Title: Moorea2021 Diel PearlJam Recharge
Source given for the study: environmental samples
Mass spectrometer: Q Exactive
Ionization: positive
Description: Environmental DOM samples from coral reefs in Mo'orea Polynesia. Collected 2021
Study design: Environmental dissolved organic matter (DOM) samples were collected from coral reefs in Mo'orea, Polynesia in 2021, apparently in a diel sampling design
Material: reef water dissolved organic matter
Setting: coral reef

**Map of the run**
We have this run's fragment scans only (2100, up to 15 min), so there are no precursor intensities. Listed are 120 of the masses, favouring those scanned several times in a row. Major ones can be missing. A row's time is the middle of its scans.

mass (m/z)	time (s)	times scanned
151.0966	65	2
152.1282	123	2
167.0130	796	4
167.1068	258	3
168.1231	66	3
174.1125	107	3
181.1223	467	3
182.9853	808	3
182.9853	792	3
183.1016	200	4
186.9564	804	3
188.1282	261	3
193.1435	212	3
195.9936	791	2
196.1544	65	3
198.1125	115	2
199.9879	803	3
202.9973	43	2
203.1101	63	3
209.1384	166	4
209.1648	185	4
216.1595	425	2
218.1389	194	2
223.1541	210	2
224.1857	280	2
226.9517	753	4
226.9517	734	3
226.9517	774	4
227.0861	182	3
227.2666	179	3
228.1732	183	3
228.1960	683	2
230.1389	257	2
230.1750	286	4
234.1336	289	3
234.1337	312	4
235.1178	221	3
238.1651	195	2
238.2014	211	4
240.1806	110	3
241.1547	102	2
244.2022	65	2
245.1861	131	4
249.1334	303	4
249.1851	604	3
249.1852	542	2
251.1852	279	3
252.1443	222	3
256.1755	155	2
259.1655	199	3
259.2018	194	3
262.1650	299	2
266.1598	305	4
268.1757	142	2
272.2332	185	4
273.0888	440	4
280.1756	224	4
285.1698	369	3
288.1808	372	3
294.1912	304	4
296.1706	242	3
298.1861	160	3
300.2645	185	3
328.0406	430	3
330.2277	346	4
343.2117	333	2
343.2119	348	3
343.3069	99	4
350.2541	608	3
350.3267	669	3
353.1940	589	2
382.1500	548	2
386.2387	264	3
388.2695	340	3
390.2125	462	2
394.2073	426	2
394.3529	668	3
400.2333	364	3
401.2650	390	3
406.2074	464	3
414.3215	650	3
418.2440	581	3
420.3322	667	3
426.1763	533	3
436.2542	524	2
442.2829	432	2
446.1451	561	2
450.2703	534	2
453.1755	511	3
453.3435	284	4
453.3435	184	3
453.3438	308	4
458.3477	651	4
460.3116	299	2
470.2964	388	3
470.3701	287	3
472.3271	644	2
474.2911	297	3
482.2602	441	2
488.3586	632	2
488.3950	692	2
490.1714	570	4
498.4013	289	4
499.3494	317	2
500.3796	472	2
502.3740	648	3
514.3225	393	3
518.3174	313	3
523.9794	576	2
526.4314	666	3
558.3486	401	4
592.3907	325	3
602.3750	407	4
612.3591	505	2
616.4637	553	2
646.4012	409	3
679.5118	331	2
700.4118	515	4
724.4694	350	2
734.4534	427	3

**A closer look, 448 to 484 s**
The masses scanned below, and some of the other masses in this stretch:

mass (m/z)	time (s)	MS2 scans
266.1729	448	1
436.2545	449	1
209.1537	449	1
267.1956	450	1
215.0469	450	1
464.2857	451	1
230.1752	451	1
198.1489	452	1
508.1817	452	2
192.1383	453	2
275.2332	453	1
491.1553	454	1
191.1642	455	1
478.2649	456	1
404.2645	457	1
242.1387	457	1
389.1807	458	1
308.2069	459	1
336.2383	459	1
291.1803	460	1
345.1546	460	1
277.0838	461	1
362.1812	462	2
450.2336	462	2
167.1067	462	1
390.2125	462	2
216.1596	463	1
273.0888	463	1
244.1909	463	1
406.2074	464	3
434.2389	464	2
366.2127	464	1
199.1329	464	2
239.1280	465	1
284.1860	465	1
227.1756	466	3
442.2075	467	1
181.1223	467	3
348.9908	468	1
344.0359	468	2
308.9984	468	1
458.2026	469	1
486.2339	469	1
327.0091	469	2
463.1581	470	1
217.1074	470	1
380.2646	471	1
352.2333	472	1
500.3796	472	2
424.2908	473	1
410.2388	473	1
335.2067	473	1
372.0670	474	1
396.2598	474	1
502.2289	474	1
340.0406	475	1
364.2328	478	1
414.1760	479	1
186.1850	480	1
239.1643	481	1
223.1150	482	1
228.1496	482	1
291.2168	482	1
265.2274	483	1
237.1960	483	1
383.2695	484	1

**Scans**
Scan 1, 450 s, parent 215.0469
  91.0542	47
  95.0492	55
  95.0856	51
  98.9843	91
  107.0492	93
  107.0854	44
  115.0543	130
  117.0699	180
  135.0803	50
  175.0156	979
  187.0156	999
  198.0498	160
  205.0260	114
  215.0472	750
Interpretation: Likely formula C9H11O4P ([M+H]+, ion C9H12O4P+). Estimated probability 0.90.
Peaks:
215.0472 C9H12O4P+ precursor
187.0156 C7H8O4P+
175.0156 C6H8O4P+
135.0803 C9H11O+
117.0699 C9H9+
115.0543 C9H7+
107.0854 C8H11+
107.0492 C7H7O+
98.9843 H4O4P+
95.0856 C7H11+
95.0492 C6H7O+
91.0542 C7H7+

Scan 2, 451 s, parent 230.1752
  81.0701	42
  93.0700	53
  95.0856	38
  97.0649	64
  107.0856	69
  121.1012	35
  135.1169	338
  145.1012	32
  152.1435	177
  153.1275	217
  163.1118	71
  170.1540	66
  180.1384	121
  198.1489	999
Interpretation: Composition C12H24NO3+; not identified further. Estimated probability 1.00. Likely class: Fatty Acyls.
Peaks:
198.1489 C11H20NO2+
180.1384 C11H18NO+
170.1540 C10H20NO+
163.1118 C11H15O+
153.1275 C10H17O+
152.1435 C10H18N+
135.1169 C10H15+
107.0856 C8H11+
97.0649 C6H9O+
93.0700 C7H9+
81.0701 C6H9+

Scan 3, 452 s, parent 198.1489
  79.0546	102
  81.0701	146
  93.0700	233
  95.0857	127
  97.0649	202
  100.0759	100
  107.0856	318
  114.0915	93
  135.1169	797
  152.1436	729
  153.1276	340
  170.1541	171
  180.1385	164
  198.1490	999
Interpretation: Composition C11H20NO2+; not identified further. Estimated probability 1.00.
Peaks:
198.1490 C11H20NO2+ precursor
180.1385 C11H18NO+
170.1541 C10H20NO+
153.1276 C10H17O+
152.1436 C10H18N+
135.1169 C10H15+
114.0915 C6H12NO+
107.0856 C8H11+
100.0759 C5H10NO+
97.0649 C6H9O+
95.0857 C7H11+
93.0700 C7H9+
81.0701 C6H9+
79.0546 C6H7+

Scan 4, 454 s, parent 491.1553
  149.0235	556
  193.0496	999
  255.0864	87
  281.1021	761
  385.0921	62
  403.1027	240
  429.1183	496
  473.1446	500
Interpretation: Composition C24H27O11+; not identified further. Estimated probability 0.99. Likely class: Carboxylic acids and derivatives.
Peaks:
473.1446 C24H25O10+
429.1183 C22H21O9+
403.1027 C20H19O9+
385.0921 C20H17O8+
281.1021 C14H17O6+
255.0864 C12H15O6+
193.0496 C10H9O4+
149.0235 C8H5O3+

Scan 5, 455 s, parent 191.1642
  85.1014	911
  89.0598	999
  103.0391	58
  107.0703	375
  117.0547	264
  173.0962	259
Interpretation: Likely formula C10H22O3 ([M+H]+, ion C10H23O3+). Estimated probability 0.97. Likely class: Organooxygen compounds.
Candidates for C10H22O3 [M+H]+, with the chance of each:
2-[2-(Hexyloxy)ethoxy]ethanol, CCCCCCOCCOCCO: 0.29
2-[2-(3-methylpentoxy)ethoxy]ethanol, CCC(C)CCOCCOCCO: 0.04
something else: 0.67
Peaks:
107.0703 C4H11O3+
89.0598 C4H9O2+
85.1014 C6H13+

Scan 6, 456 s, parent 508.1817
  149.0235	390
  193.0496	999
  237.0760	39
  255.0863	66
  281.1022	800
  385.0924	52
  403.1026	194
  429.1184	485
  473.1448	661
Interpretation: [M+NH4]+ of C24H26O11; a weak lead is O=C(OCCO)c1ccc(C(=O)OCCOC(=O)c2ccc(C(=O)OCCOCCO)cc2)cc1 or something close to it. Estimated probability 0.51.
Candidates for C24H26O11 [M+NH4]+, with the chance of each:
O=C(OCCO)c1ccc(C(=O)OCCOC(=O)c2ccc(C(=O)OCCOCCO)cc2)cc1: 0.14
something else: 0.86
Peaks:
473.1448 C24H25O10+
429.1184 C22H21O9+
403.1026 C20H19O9+
281.1022 C14H17O6+
255.0863 C12H15O6+
193.0496 C10H9O4+
149.0235 C8H5O3+

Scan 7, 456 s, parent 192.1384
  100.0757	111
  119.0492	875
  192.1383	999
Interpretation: Best structure, with high confidence: DEET, CCN(CC)C(=O)c1cccc(C)c1 (C12H17NO, [M+H]+). Estimated probability 0.94. Likely class: Benzene and substituted derivatives.
Candidates for C12H17NO [M+H]+, with the chance of each:
DEET, CCN(CC)C(=O)c1cccc(C)c1: 0.94
something else: 0.06
Peaks:
192.1383 C12H18NO+ precursor
119.0492 C8H7O+
100.0757 C5H10NO+

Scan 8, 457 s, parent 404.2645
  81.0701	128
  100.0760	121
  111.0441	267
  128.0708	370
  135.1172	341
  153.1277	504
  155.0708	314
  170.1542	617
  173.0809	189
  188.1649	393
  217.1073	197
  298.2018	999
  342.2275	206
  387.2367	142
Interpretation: Composition C20H38NO7+; not identified further. Estimated probability 0.99.
Peaks:
387.2367 C20H35O7+
342.2275 C18H32NO5+
298.2018 C16H28NO4+
217.1073 C10H17O5+
188.1649 C10H22NO2+
173.0809 C8H13O4+
170.1542 C10H20NO+
155.0708 C8H11O3+
153.1277 C10H17O+
135.1172 C10H15+
128.0708 C6H10NO2+
111.0441 C6H7O2+
100.0760 C5H10NO+
81.0701 C6H9+

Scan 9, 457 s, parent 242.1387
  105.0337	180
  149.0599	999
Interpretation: Composition C12H20NO4+; not identified further. Estimated probability 1.00. Likely class: Benzene and substituted derivatives.
Peaks:
149.0599 C9H9O2+
105.0337 C7H5O+

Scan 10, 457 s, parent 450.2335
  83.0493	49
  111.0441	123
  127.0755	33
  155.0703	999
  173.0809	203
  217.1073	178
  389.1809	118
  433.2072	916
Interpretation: Likely 1,4,7,14,17,20-hexaoxacyclohexacosane-8,13,21,26-tetrone, O=C1CCCCC(=O)OCCOCCOC(=O)CCCCC(=O)OCCOCCO1 (C20H32O10, [M+NH4]+). Estimated probability 0.73. Likely class: Carboxylic acids and derivatives.
Candidates for C20H32O10 [M+NH4]+, with the chance of each:
1,4,7,14,17,20-hexaoxacyclohexacosane-8,13,21,26-tetrone, O=C1CCCCC(=O)OCCOCCOC(=O)CCCCC(=O)OCCOCCO1: 0.73
something else: 0.27
Peaks:
433.2072 C20H33O10+
389.1809 C18H29O9+
217.1073 C10H17O5+
173.0809 C8H13O4+
155.0703 C8H11O3+
111.0441 C6H7O2+
83.0493 C5H7O+

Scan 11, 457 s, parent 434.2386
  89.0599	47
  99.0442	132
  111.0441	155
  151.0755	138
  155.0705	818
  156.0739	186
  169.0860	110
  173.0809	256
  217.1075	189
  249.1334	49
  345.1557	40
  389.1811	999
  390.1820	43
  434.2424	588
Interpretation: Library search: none. Tentative formulas, best first: C20H36NO9+ 0.69. Assuming C20H36NO9+: fragments: 389.1811 C18H29O9+, 345.1557 C16H25O8+, 249.1334 C11H21O6+, 217.1075 C10H17O5+, 173.0809 C8H13O4+, 169.0860 C9H13O3+, 155.0705 C8H11O3+, 151.0755 C9H11O2+, 111.0441 C6H7O2+, 99.0442 C5H7O2+, 89.0599 C4H9O2+. Precursor loses C2H7N to 389.1811.

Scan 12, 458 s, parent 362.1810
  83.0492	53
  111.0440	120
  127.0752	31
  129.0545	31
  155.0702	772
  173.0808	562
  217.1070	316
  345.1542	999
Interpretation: Composition C16H28NO8+; not identified further. Estimated probability 0.99. Likely class: Carboxylic acids and derivatives.
Peaks:
345.1542 C16H25O8+
217.1070 C10H17O5+
173.0808 C8H13O4+
155.0702 C8H11O3+
111.0440 C6H7O2+
83.0492 C5H7O+

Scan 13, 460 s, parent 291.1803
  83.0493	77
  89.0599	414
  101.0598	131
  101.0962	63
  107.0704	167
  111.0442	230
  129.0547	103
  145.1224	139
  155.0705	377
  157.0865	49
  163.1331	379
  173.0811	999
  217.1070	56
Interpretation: Likely formula C14H26O6 ([M+H]+, ion C14H27O6+). Estimated probability 0.98.
Candidates for C14H26O6 [M+H]+, with the chance of each:
6-[2-(2-butoxyethoxy)ethoxy]-6-oxohexanoic acid, CCCCOCCOCCOC(=O)CCCCC(=O)O: 0.46
something else: 0.54
Peaks:
217.1070 C10H17O5+
173.0811 C8H13O4+
163.1331 C8H19O3+
157.0865 C8H13O3+
155.0705 C8H11O3+
145.1224 C8H17O2+
129.0547 C6H9O3+
111.0442 C6H7O2+
107.0704 C4H11O3+
101.0962 C6H13O+
101.0598 C5H9O2+
89.0599 C4H9O2+
83.0493 C5H7O+

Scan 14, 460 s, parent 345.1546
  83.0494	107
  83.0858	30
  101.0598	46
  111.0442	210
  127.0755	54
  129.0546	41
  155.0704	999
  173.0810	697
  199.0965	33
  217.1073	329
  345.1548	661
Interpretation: Composition C16H25O8+; not identified further. Estimated probability 0.92.
Peaks:
345.1548 C16H25O8+ precursor
217.1073 C10H17O5+
173.0810 C8H13O4+
155.0704 C8H11O3+
129.0546 C6H9O3+
127.0755 C7H11O2+
111.0442 C6H7O2+
101.0598 C5H9O2+
83.0494 C5H7O+

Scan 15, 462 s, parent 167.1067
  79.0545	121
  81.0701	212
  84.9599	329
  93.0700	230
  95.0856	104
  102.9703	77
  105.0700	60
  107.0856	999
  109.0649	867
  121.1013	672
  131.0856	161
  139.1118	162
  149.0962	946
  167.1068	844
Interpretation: Composition C10H15O2+; not identified further. Estimated probability 1.00.
Peaks:
167.1068 C10H15O2+ precursor
149.0962 C10H13O+
139.1118 C9H15O+
131.0856 C10H11+
121.1013 C9H13+
109.0649 C7H9O+
107.0856 C8H11+
105.0700 C8H9+
95.0856 C7H11+
93.0700 C7H9+
81.0701 C6H9+
79.0545 C6H7+

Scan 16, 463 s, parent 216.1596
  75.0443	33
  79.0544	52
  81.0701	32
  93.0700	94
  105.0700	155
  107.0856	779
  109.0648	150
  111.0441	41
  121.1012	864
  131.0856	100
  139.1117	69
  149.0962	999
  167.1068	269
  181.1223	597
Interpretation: Likely formula C11H18O3 ([M+NH4]+, ion C11H22NO3+). Estimated probability 0.97.
Peaks:
181.1223 C11H17O2+
167.1068 C10H15O2+
149.0962 C10H13O+
139.1117 C9H15O+
131.0856 C10H11+
121.1012 C9H13+
111.0441 C6H7O2+
109.0648 C7H9O+
107.0856 C8H11+
105.0700 C8H9+
93.0700 C7H9+
79.0544 C6H7+

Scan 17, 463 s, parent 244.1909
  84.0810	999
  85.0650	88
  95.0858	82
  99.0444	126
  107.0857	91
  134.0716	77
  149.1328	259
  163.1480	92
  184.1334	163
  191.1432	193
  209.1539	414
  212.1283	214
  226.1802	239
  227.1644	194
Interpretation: Composition C13H26NO3+; not identified further. Estimated probability 1.00.
Peaks:
227.1644 C13H23O3+
226.1802 C13H24NO2+
209.1539 C13H21O2+
191.1432 C13H19O+
184.1334 C10H18NO2+
163.1480 C12H19+
149.1328 C11H17+
107.0857 C8H11+
99.0444 C5H7O2+
95.0858 C7H11+
85.0650 C5H9O+

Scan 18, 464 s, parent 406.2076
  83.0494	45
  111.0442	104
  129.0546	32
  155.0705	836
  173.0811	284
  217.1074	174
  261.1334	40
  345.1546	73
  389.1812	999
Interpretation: Tentatively 1,4,7,14,17-pentaoxacyclotricosane-8,13,18,23-tetrone, O=C1CCCCC(=O)OCCOC(=O)CCCCC(=O)OCCOCCO1 (C18H28O9, [M+NH4]+). Estimated probability 0.64. Likely class: Carboxylic acids and derivatives.
Candidates for C18H28O9 [M+NH4]+, with the chance of each:
1,4,7,14,17-pentaoxacyclotricosane-8,13,18,23-tetrone, O=C1CCCCC(=O)OCCOC(=O)CCCCC(=O)OCCOCCO1: 0.64
something else: 0.36
Peaks:
389.1812 C18H29O9+
345.1546 C16H25O8+
217.1074 C10H17O5+
173.0811 C8H13O4+
155.0705 C8H11O3+
111.0442 C6H7O2+
83.0494 C5H7O+

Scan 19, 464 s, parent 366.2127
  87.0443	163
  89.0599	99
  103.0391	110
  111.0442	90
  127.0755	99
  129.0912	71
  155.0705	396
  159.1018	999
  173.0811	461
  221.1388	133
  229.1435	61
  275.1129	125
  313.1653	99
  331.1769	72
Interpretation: Likely formula C16H28O8 ([M+NH4]+, ion C16H32NO8+). Estimated probability 1.00. Likely class: Carboxylic acids and derivatives.
Peaks:
331.1769 C16H27O7+
313.1653 C16H25O6+
229.1435 C12H21O4+
221.1388 C10H21O5+
173.0811 C8H13O4+
159.1018 C8H15O3+
155.0705 C8H11O3+
129.0912 C7H13O2+
127.0755 C7H11O2+
111.0442 C6H7O2+
103.0391 C4H7O3+
89.0599 C4H9O2+
87.0443 C4H7O2+

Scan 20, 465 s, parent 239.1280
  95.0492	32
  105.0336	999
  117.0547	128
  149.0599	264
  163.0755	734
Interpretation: Likely formula C13H18O4 ([M+H]+, ion C13H19O4+). Estimated probability 0.96. Likely class: Benzene and substituted derivatives.
Peaks:
163.0755 C10H11O2+
149.0599 C9H9O2+
117.0547 C5H9O3+
105.0336 C7H5O+

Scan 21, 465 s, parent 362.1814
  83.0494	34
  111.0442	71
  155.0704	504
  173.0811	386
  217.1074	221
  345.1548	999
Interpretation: Tentatively 1,4,11,14-tetraoxacycloicosane-5,10,15,20-tetrone, O=C1CCCCC(=O)OCCOC(=O)CCCCC(=O)OCCO1 (C16H24O8, [M+NH4]+). Estimated probability 0.54. Likely class: Carboxylic acids and derivatives.
Candidates for C16H24O8 [M+NH4]+, with the chance of each:
1,4,11,14-tetraoxacycloicosane-5,10,15,20-tetrone, O=C1CCCCC(=O)OCCOC(=O)CCCCC(=O)OCCO1: 0.54
1,6,11,16-tetraoxacycloicosane-2,5,12,15-tetrone, O=C1CCC(=O)OCCCCOC(=O)CCC(=O)OCCCCO1: 0.03
something else: 0.43
Peaks:
345.1548 C16H25O8+
217.1074 C10H17O5+
173.0811 C8H13O4+
155.0704 C8H11O3+
111.0442 C6H7O2+

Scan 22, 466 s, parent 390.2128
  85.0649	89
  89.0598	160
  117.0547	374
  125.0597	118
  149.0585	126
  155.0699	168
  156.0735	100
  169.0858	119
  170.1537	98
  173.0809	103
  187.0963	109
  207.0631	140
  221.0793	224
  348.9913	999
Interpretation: Tentative composition C18H32NO8+. Some main peaks are unassigned, so the spectrum may be mixed.

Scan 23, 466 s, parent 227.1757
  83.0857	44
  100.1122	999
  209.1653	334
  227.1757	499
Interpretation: Composition C12H23N2O2+; not identified further. Estimated probability 1.00.
Peaks:
227.1757 C12H23N2O2+ precursor
209.1653 C12H21N2O+
100.1122 C6H14N+
83.0857 C6H11+

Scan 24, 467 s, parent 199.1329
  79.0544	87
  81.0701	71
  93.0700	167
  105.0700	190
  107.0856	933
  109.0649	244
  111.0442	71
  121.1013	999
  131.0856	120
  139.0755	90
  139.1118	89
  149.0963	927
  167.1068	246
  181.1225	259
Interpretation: Elutes with scan 16, and the two masses fit one molecule, C11H18O3, as [M+NH4]+ there and [M+H]+ here. That would make the ion C11H19O3+.
Peaks:
181.1225 C11H17O2+
167.1068 C10H15O2+
149.0963 C10H13O+
139.1118 C9H15O+
139.0755 C8H11O2+
131.0856 C10H11+
121.1013 C9H13+
111.0442 C6H7O2+
109.0649 C7H9O+
107.0856 C8H11+
105.0700 C8H9+
93.0700 C7H9+
81.0701 C6H9+
79.0544 C6H7+

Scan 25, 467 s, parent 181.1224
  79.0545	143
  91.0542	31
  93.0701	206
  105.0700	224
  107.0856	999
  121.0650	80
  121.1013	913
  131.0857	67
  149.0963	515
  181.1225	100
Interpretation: Elutes with scan 16, and the two masses fit one molecule, C11H18O3, as [M+NH4]+ there and [M+H-H2O]+ here. That would make the ion C11H17O2+.
Peaks:
181.1225 C11H17O2+ precursor
149.0963 C10H13O+
131.0857 C10H11+
121.1013 C9H13+
107.0856 C8H11+
105.0700 C8H9+
93.0701 C7H9+
91.0542 C7H7+
79.0545 C6H7+

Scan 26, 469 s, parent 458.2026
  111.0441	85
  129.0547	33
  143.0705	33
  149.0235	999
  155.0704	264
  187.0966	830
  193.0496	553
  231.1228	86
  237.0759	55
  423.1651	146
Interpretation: Likely formula C21H28O10 ([M+NH4]+, ion C21H32NO10+). Estimated probability 0.99. Likely class: Carboxylic acids and derivatives.
Peaks:
423.1651 C21H27O9+
237.0759 C12H13O5+
231.1228 C11H19O5+
193.0496 C10H9O4+
187.0966 C9H15O4+
155.0704 C8H11O3+
149.0235 C8H5O3+
111.0441 C6H7O2+

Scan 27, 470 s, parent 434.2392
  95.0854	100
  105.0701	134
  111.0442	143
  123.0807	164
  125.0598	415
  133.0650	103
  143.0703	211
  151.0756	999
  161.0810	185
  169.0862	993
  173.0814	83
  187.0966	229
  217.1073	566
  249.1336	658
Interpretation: Likely formula C20H32O9 ([M+NH4]+, ion C20H36NO9+). Estimated probability 0.97.
Peaks:
249.1336 C11H21O6+
217.1073 C10H17O5+
187.0966 C9H15O4+
173.0814 C8H13O4+
169.0862 C9H13O3+
161.0810 C7H13O4+
151.0756 C9H11O2+
143.0703 C7H11O3+
133.0650 C9H9O+
125.0598 C7H9O2+
123.0807 C8H11O+
111.0442 C6H7O2+
105.0701 C8H9+
95.0854 C7H11+

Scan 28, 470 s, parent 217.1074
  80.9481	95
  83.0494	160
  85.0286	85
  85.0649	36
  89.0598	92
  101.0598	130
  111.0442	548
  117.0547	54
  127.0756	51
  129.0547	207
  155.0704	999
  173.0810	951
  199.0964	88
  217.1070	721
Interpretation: Composition C10H17O5+; not identified further. May be an in-source fragment. Estimated probability 0.99.
Peaks:
217.1070 C10H17O5+ precursor
199.0964 C10H15O4+
173.0810 C8H13O4+
155.0704 C8H11O3+
129.0547 C6H9O3+
127.0756 C7H11O2+
117.0547 C5H9O3+
111.0442 C6H7O2+
101.0598 C5H9O2+
89.0598 C4H9O2+
85.0286 C4H5O2+
83.0494 C5H7O+

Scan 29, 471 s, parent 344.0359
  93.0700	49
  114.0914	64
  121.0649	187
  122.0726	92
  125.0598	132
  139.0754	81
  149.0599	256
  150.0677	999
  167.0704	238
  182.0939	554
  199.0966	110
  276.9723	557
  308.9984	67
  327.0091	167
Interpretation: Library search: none. Tentative formulas, best first: C14H15ClNO5S+ 0.35. Precursor loses NH3 to 327.0091. Low-mass fragments fit 125.0598 C7H9O2+, 121.0649 C8H9O+, 114.0914 C6H12NO+.

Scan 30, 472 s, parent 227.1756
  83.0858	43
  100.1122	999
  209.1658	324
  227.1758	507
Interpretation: Composition C12H23N2O2+; not identified further. Estimated probability 1.00.
Peaks:
227.1758 C12H23N2O2+ precursor
209.1658 C12H21N2O+
100.1122 C6H14N+
83.0858 C6H11+

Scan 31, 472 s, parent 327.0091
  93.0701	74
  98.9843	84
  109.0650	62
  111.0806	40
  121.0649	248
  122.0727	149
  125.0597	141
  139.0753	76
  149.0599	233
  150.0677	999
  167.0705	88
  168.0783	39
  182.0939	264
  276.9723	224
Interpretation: Tentative composition C9H19Cl3O4P+. The call may need more than this one scan.

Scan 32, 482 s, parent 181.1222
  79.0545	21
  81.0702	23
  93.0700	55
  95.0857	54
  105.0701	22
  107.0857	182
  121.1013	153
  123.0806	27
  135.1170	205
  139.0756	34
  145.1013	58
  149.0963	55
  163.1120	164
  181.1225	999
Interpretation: This mass peaks at the same time as that of scan 16, and together they fit one molecule, C11H18O3, as [M+NH4]+ there and [M+H-H2O]+ here. From this scan alone: Dihydroactinidiolide, C11H16O2, [M+H]+, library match (level 2). SMILES CC1(C)CCCC2(C)OC(=O)C=C12. Compound class: Organoheterocyclic compounds > Benzofurans.
Peaks:
181.1225 C11H17O2+ precursor
163.1120 C11H15O+
145.1013 C11H13+
139.0756 C8H11O2+
135.1170 C10H15+
123.0806 C8H11O+
121.1013 C9H13+
107.0857 C8H11+
105.0701 C8H9+
95.0857 C7H11+
93.0700 C7H9+
81.0702 C6H9+
79.0545 C6H7+

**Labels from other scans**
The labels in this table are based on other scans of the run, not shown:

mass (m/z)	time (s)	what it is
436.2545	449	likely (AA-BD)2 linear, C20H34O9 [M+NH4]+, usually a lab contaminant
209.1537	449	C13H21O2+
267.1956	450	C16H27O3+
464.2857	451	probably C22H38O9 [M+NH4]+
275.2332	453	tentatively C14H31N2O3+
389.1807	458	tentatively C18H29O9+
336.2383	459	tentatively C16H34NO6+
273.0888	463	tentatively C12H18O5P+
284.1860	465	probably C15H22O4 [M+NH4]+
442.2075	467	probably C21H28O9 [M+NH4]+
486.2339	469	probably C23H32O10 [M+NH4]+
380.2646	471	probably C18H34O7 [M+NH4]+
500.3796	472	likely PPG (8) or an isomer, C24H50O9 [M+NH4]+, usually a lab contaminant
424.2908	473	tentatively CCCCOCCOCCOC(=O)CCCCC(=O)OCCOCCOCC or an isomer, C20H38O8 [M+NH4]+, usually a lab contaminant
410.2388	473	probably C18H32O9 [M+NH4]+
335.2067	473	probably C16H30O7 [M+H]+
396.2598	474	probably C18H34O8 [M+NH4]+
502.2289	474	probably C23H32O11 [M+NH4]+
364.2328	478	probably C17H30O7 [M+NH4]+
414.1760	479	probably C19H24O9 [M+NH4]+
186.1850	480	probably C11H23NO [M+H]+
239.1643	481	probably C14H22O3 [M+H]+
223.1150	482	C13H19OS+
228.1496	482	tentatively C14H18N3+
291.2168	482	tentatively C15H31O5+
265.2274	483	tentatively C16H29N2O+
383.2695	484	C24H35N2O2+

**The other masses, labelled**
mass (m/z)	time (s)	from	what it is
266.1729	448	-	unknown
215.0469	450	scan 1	probably C9H11O4P [M+H]+
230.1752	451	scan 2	C12H24NO3+
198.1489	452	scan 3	C11H20NO2+
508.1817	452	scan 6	tentatively O=C(OCCO)c1ccc(C(=O)OCCOC(=O)c2ccc(C(=O)OCCOCCO)cc2)cc1 or an isomer, C24H26O11 [M+NH4]+, usually a lab contaminant
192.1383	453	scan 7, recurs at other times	DEET, C12H17NO [M+H]+ (perhaps background, or a peak's tail)
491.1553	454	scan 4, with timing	probably [M+H]+ of the molecule that gives 508.1817 (C24H26O11), usually a lab contaminant
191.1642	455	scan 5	probably C10H22O3 [M+H]+
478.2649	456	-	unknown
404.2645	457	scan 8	C20H38NO7+
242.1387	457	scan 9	C12H20NO4+
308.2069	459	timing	probably [M+NH4]+ of the molecule that gives 291.1803 (C14H26O6)
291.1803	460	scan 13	probably C14H26O6 [M+H]+
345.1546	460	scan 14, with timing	probably [M+H]+ of the molecule that gives 362.1812 (C16H24O8), usually a lab contaminant
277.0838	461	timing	probably [M+K]+ of the molecule that gives 239.1280 (C13H18O4)
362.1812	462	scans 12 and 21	tentatively 1,4,11,14-tetraoxacycloicosane-5,10,15,20-tetrone, C16H24O8 [M+NH4]+, usually a lab contaminant
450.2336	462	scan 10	likely 1,4,7,14,17,20-hexaoxacyclohexacosane-8,13,21,26-tetrone, C20H32O10 [M+NH4]+, usually a lab contaminant
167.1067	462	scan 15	C10H15O2+
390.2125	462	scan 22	tentatively C18H32NO8+ (the spectrum may be mixed)
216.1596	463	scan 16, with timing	probably [M+NH4]+ of the molecule that gives 199.1329 (C11H18O3)
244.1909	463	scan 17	C13H26NO3+
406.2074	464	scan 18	tentatively 1,4,7,14,17-pentaoxacyclotricosane-8,13,18,23-tetrone, C18H28O9 [M+NH4]+, usually a lab contaminant
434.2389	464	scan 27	probably C20H32O9 [M+NH4]+
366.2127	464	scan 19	probably C16H28O8 [M+NH4]+
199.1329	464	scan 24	probably C11H18O3 [M+H]+
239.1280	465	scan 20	probably C13H18O4 [M+H]+
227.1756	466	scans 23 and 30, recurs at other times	C12H23N2O2+ (perhaps background, or a peak's tail)
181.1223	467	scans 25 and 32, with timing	putatively Dihydroactinidiolide, C11H16O2 [M+H]+, though it may just be [M+H-H2O]+ of the molecule that gives 199.1329 (C11H18O3)
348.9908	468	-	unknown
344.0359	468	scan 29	unknown
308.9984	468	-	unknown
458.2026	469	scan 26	probably C21H28O10 [M+NH4]+
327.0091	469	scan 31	tentatively C9H19Cl3O4P+
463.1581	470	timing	probably [M+Na]+ of the molecule that gives 458.2026 (C21H28O10)
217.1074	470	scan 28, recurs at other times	C10H17O5+ (perhaps background, or a peak's tail)
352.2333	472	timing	probably [M+NH4]+ of the molecule that gives 335.2067 (C16H30O7)
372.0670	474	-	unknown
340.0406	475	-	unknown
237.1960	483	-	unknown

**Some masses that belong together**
- At 452 s, 2 masses probably come from one molecule, tentatively O=C(OCCO)c1ccc(C(=O)OCCOC(=O)c2ccc(C(=O)OCCOCCO)cc2)cc1 or an isomer (C24H26O11), usually a lab contaminant: 508.1817 [M+NH4]+ and 491.1553 [M+H]+.
- At 460 s, 2 masses probably come from one molecule, C14H26O6: 291.1803 [M+H]+ and 308.2069 [M+NH4]+.
- At 462 s, 2 masses probably come from one molecule, tentatively 1,4,11,14-tetraoxacycloicosane-5,10,15,20-tetrone (C16H24O8), usually a lab contaminant: 362.1812 [M+NH4]+ and 345.1546 [M+H]+.
- At 464 s, 2 masses probably come from one molecule, C11H18O3: 199.1329 [M+H]+ and 216.1596 [M+NH4]+.
- At 465 s, 2 masses probably come from one molecule, C13H18O4: 239.1280 [M+H]+ and 277.0838 [M+K]+.
- At 469 s, 2 masses probably come from one molecule, C21H28O10: 458.2026 [M+NH4]+ and 463.1581 [M+Na]+.
- At 473 s, 2 masses probably come from one molecule, C16H30O7: 335.2067 [M+H]+ and 352.2333 [M+NH4]+.